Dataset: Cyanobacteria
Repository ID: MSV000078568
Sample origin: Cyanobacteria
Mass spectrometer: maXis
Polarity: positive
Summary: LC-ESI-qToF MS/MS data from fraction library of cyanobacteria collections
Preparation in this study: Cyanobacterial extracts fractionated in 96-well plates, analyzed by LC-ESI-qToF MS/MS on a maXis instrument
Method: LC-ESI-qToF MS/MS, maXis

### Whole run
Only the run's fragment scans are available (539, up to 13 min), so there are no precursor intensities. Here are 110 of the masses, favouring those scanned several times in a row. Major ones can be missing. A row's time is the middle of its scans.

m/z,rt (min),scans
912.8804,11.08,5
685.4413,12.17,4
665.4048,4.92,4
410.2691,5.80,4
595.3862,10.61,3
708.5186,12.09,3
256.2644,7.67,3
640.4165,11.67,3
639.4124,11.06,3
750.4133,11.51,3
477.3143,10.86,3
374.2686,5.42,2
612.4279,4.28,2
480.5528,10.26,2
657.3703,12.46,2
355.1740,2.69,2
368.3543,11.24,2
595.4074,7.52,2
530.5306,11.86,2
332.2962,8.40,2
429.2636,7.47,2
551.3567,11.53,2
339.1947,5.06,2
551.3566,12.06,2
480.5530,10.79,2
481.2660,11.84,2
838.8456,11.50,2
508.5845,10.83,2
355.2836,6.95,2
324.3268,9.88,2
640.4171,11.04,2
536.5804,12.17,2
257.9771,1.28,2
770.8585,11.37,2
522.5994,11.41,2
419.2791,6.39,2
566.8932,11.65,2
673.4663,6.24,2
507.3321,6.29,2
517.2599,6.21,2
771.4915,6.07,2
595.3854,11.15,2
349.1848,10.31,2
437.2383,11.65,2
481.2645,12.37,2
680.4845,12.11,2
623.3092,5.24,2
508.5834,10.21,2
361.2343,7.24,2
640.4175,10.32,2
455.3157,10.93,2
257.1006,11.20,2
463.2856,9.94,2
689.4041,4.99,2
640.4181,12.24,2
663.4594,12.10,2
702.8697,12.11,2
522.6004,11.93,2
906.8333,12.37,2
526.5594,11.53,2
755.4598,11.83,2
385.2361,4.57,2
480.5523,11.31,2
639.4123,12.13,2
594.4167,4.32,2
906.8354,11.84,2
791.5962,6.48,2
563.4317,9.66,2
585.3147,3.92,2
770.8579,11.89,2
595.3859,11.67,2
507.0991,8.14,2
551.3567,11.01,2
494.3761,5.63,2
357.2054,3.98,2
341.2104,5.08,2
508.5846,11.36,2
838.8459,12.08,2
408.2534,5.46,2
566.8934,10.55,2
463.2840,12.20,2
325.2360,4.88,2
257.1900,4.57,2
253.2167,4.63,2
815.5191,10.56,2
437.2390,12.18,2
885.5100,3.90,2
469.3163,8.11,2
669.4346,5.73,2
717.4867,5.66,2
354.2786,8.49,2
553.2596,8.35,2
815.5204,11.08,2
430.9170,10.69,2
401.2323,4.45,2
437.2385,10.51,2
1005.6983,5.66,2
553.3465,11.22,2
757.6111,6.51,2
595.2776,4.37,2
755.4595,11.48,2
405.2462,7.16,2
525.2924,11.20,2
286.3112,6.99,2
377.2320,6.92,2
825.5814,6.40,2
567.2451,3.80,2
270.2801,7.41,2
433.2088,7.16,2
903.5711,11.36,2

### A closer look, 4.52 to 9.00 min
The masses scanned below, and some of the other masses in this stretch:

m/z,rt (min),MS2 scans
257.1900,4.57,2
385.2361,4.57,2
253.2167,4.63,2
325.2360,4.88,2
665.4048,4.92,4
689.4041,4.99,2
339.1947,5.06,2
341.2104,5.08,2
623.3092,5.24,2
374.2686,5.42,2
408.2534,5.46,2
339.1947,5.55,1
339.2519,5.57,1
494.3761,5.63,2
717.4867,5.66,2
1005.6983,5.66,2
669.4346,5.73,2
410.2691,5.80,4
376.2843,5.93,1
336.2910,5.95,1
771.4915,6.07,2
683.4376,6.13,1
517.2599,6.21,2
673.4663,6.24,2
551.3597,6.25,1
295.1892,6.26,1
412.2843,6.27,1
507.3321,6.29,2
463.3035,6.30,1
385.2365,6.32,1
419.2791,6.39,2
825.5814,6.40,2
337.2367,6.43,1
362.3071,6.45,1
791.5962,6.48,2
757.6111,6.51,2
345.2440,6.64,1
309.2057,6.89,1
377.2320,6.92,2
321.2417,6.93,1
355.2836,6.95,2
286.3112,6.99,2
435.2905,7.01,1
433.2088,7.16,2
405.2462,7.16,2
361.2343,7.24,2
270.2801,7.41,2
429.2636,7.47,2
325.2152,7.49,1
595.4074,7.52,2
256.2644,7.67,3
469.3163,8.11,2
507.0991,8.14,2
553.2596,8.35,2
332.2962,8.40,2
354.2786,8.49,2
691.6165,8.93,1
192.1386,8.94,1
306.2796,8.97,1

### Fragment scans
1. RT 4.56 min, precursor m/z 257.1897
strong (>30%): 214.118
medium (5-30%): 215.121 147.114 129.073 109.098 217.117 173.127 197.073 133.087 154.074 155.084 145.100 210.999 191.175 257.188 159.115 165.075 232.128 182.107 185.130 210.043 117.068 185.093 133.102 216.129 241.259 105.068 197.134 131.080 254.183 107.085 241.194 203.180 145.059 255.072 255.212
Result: Ion formula probably C18H25O+. This scan alone may not settle the call. Much of the strong signal is not assigned to this ion.

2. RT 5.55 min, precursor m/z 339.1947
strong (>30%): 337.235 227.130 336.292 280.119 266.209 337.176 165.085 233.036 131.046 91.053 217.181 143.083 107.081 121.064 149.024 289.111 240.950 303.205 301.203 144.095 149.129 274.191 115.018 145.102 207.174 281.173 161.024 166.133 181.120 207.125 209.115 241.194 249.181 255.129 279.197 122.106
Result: The ion is C20H28NaO3+. Another ion of the same compound would help confirm this.

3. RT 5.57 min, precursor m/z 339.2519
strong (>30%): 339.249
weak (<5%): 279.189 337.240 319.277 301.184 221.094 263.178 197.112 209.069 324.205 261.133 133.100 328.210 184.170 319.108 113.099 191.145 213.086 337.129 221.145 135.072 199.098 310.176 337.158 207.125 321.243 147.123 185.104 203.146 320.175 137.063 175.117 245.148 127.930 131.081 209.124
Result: Ion formula probably C20H35O4+. This scan alone may not settle the call.

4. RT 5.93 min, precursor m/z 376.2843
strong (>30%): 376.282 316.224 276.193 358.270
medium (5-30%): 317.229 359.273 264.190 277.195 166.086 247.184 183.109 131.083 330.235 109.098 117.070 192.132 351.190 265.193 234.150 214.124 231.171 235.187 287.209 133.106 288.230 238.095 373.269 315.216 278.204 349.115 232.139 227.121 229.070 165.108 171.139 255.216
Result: Likely formula C23H37NO3 ([M+H]+, ion C23H38NO3+). This scan alone may not settle the call. Estimated probability 0.82.
Peak formulas, by exact mass:
117.070 C9H9+
166.086 C9H12NO2+
171.139 C10H19O2+
234.150 C14H20NO2+
265.193 C20H25+
276.193 C17H26NO2+
288.230 C19H30NO+ (loss of C4H8O2)
316.224 C20H30NO2+ (loss of C3H8O)
358.270 C23H36NO2+ (loss of H2O)
376.282 C23H38NO3+ precursor
Possible structures for C23H37NO3 [M+H]+ (probability):
0.09 CCCCCCCC(CC=CCCC(=O)NCCc1ccc(O)cc1)OC (in silico)
0.03 N-[2-(4-hydroxyphenyl)ethyl]-14-methoxytetradec-9-enamide, COCCCCC=CCCCCCCCC(=O)NCCc1ccc(O)cc1
0.88 other

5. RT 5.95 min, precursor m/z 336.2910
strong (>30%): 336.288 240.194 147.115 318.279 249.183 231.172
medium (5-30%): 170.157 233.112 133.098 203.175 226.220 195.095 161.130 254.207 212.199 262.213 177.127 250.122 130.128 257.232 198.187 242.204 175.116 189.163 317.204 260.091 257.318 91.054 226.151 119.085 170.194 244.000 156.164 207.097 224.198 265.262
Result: Ion formula probably C21H38NO2+.

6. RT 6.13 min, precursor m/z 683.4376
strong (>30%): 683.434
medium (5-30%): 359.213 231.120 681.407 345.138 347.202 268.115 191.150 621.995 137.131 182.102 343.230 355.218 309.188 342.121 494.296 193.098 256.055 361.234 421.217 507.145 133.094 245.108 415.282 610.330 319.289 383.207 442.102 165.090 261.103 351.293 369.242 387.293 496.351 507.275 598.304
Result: Ion formula probably C35H64NaO11+. Another ion of the same compound would help confirm this. Estimated probability 0.71.
Peak formulas, by exact mass:
231.120 C9H20NaO5+
343.230 C22H31O3+
345.138 C12H25O11+
351.293 C22H39O3+
415.282 C24H40NaO4+
421.217 C21H34NaO7+
683.434 C35H64NaO11+ precursor

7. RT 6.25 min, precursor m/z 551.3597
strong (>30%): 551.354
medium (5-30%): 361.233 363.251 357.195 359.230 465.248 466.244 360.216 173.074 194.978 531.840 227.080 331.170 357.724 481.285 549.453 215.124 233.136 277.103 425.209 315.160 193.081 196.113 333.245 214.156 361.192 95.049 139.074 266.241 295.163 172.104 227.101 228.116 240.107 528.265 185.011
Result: Ion formula probably C29H52NaO8+. Another ion of the same compound would help confirm this. Estimated probability 0.50.
Peak formulas, by exact mass:
95.049 C6H7O+
193.081 C9H14NaO3+
215.124 C9H20NaO4+
233.136 C11H21O5+
331.170 C14H28NaO7+
333.245 C21H33O3+
357.195 C18H29O7+
361.233 C20H34NaO4+
465.248 C23H38NaO8+ (loss of C6H14)
551.354 C29H52NaO8+ precursor

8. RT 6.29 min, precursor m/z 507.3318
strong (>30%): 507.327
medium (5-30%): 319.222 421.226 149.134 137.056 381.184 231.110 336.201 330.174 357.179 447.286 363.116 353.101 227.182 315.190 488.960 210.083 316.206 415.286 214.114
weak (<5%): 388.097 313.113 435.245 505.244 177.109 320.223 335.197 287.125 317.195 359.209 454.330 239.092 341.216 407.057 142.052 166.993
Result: Ion formula probably C29H47O7+. This scan alone may not settle the call.

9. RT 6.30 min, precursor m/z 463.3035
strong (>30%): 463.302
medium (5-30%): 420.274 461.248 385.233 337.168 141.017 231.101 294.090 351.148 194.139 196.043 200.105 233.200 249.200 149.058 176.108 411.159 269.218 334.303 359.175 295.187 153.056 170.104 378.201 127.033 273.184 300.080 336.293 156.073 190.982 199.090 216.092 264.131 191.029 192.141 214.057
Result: Ion formula probably C25H44NaO6+. Another ion of the same compound would help confirm this.

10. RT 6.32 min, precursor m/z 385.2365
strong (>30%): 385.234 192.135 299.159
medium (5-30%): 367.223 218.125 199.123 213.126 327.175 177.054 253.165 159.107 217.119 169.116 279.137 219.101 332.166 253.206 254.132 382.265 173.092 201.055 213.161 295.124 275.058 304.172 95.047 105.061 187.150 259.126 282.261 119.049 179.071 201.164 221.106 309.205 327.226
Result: Ion formula probably C24H33O4+. This scan alone may not settle the call.

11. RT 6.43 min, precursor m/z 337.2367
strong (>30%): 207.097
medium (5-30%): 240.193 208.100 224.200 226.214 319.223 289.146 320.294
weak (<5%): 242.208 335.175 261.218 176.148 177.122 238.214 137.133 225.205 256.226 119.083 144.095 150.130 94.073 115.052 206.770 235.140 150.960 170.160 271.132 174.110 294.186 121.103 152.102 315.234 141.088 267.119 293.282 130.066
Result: Ion formula probably C20H33O4+. This scan alone may not settle the call. Much of the strong signal is not assigned to this ion.

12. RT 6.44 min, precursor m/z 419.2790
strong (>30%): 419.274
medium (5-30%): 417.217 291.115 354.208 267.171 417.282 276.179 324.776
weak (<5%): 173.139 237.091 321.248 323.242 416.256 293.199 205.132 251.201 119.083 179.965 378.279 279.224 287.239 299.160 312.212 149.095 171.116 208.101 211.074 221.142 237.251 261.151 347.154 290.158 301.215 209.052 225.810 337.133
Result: The ion is C23H40NaO5+. Another ion of the same compound would help confirm this.

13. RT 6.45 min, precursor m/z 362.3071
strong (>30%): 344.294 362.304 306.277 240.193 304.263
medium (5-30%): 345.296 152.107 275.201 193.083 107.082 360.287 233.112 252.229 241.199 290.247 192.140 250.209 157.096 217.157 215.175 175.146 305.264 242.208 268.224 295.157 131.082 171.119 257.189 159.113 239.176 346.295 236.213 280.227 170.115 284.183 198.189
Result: Ion formula probably C23H40NO2+. Estimated probability 0.90.
Peak formulas, by exact mass:
152.107 C9H14NO+
171.119 C13H15+
192.140 C12H18NO+
217.157 C15H21O+
240.193 C14H26NO2+
268.224 C16H30NO2+ (loss of C7H10)
275.201 C18H27O2+ (loss of C5H13N)
280.227 C17H30NO2+ (loss of C6H10)
290.247 C19H32NO+ (loss of C4H8O)
304.263 C20H34NO+ (loss of C3H6O)
306.277 C20H36NO+ (loss of C3H4O)
344.294 C23H38NO+ (loss of H2O)
362.304 C23H40NO2+ precursor

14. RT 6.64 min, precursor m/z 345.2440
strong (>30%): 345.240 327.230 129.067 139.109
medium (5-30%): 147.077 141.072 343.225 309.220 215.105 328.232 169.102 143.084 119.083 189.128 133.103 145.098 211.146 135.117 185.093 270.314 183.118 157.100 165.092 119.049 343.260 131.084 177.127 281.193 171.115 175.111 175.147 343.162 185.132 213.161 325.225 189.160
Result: Ion formula probably C22H33O3+. Estimated probability 0.89.
Peak formulas, by exact mass:
119.049 C8H7O+
131.084 C10H11+
135.117 C10H15+
143.084 C11H11+
157.100 C12H13+
165.092 C10H13O2+
169.102 C13H13+
171.115 C13H15+
175.111 C12H15O+
175.147 C13H19+
177.127 C12H17O+
183.118 C14H15+
185.132 C14H17+
189.128 C13H17O+
211.146 C16H19+
213.161 C16H21+
215.105 C14H15O2+
281.193 C20H25O+
309.220 C22H29O+ (loss of 2 H2O)
327.230 C22H31O2+ (loss of H2O)
345.240 C22H33O3+ precursor

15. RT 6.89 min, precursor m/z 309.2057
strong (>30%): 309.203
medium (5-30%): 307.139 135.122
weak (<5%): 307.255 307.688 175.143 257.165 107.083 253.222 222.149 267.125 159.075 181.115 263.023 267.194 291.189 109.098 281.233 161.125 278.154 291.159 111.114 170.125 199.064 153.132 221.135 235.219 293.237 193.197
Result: Ion formula probably C16H30NaO4+. This scan alone may not settle the call.

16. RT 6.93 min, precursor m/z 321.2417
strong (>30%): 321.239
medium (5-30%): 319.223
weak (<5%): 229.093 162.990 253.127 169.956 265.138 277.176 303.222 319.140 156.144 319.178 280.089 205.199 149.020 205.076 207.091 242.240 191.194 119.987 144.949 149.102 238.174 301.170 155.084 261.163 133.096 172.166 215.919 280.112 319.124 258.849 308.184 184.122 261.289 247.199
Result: Ion formula probably C20H33O3+. This scan alone may not settle the call.

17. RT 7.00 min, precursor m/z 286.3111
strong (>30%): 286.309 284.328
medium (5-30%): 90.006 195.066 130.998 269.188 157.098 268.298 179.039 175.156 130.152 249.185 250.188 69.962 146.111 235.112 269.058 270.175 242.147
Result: The ion is C18H40NO+. This scan alone may not settle the call.

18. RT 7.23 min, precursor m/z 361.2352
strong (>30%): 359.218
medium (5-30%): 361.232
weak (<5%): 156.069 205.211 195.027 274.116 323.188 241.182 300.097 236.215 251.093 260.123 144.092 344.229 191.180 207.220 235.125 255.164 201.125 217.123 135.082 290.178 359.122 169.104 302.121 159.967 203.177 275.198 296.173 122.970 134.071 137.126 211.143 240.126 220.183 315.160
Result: Ion formula probably C20H34NaO4+. This scan alone may not settle the call.

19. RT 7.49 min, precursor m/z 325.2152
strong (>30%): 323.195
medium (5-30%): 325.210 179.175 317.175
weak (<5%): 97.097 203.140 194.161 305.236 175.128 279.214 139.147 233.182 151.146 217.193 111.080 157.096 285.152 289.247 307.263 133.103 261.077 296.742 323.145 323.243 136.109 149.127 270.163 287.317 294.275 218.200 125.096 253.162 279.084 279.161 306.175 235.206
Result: Ion formula probably C20H30NaO2+. Another ion of the same compound would help confirm this. Much of the strong signal is not assigned to this ion.

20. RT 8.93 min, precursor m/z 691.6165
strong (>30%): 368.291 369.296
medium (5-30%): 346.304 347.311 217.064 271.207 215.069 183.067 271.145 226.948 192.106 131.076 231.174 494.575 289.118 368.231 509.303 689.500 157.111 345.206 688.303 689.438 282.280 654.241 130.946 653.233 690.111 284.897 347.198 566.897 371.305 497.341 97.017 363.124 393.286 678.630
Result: [2M+H]+ of C23H39NO; a weak lead is N-(2-phenylethyl)pentadecanamide, CCCCCCCCCCCCCCC(=O)NCCc1ccccc1 or something close to it. Another ion of the same compound would help confirm this. Estimated probability 0.57.
Peak formulas, by exact mass:
217.064 C16H9O+
231.174 C16H23O+
271.207 C19H27O+
282.280 C18H36NO+
347.198 C24H27O2+
368.291 C25H38NO+
371.305 C24H39N2O+
393.286 C26H37N2O+

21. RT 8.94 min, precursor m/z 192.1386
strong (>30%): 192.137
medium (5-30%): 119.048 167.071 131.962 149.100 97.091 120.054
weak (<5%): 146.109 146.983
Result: Ion formula probably C12H18NO+. Estimated probability 0.71.
Peak formulas, by exact mass:
119.048 C8H7O+ (loss of C4H11N)
192.137 C12H18NO+ precursor

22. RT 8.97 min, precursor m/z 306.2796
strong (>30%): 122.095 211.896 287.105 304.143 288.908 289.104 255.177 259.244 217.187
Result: Ion formula probably C18H37NNaO+. Another ion of the same compound would help confirm this.

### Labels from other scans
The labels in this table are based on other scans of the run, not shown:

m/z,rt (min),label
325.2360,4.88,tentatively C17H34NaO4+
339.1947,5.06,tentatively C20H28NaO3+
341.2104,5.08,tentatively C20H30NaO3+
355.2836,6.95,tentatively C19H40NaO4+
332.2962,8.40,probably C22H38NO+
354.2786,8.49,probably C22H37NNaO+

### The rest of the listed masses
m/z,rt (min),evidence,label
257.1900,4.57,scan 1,tentatively C18H25O+ (the spectrum may be mixed)
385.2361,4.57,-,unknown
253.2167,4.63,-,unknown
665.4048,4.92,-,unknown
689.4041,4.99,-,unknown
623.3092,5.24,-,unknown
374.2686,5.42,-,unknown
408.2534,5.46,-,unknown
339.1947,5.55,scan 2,probably C20H28NaO3+
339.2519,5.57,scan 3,tentatively C20H35O4+
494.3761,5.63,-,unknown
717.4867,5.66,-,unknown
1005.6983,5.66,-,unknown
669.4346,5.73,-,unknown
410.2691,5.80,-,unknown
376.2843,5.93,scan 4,probably C23H37NO3 [M+H]+
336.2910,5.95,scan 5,tentatively C21H38NO2+
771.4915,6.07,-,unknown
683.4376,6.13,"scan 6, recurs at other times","tentatively C35H64NaO11+ (perhaps background, or a peak's tail)"
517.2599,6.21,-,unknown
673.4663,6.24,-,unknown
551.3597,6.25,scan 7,tentatively C29H52NaO8+
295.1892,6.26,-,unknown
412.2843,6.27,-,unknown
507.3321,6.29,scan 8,tentatively C29H47O7+
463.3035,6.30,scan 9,tentatively C25H44NaO6+
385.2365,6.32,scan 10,tentatively C24H33O4+
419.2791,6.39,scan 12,probably C23H40NaO5+
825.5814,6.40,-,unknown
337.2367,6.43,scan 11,tentatively C20H33O4+ (the spectrum may be mixed)
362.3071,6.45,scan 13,tentatively C23H40NO2+
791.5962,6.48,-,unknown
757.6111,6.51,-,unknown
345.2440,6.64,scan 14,tentatively C22H33O3+
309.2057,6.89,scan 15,tentatively C16H30NaO4+
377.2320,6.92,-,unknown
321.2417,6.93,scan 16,tentatively C20H33O3+
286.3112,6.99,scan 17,probably C18H40NO+
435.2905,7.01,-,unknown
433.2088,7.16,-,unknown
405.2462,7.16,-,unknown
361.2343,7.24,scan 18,tentatively C20H34NaO4+
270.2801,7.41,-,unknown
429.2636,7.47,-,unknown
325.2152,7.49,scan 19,tentatively C20H30NaO2+ (the spectrum may be mixed)
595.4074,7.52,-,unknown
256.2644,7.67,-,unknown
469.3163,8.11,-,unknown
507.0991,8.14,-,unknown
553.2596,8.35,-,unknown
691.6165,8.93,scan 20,"tentatively N-(2-phenylethyl)pentadecanamide or an isomer, C23H39NO [2M+H]+"
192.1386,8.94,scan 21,tentatively C12H18NO+
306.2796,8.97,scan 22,tentatively C18H37NNaO+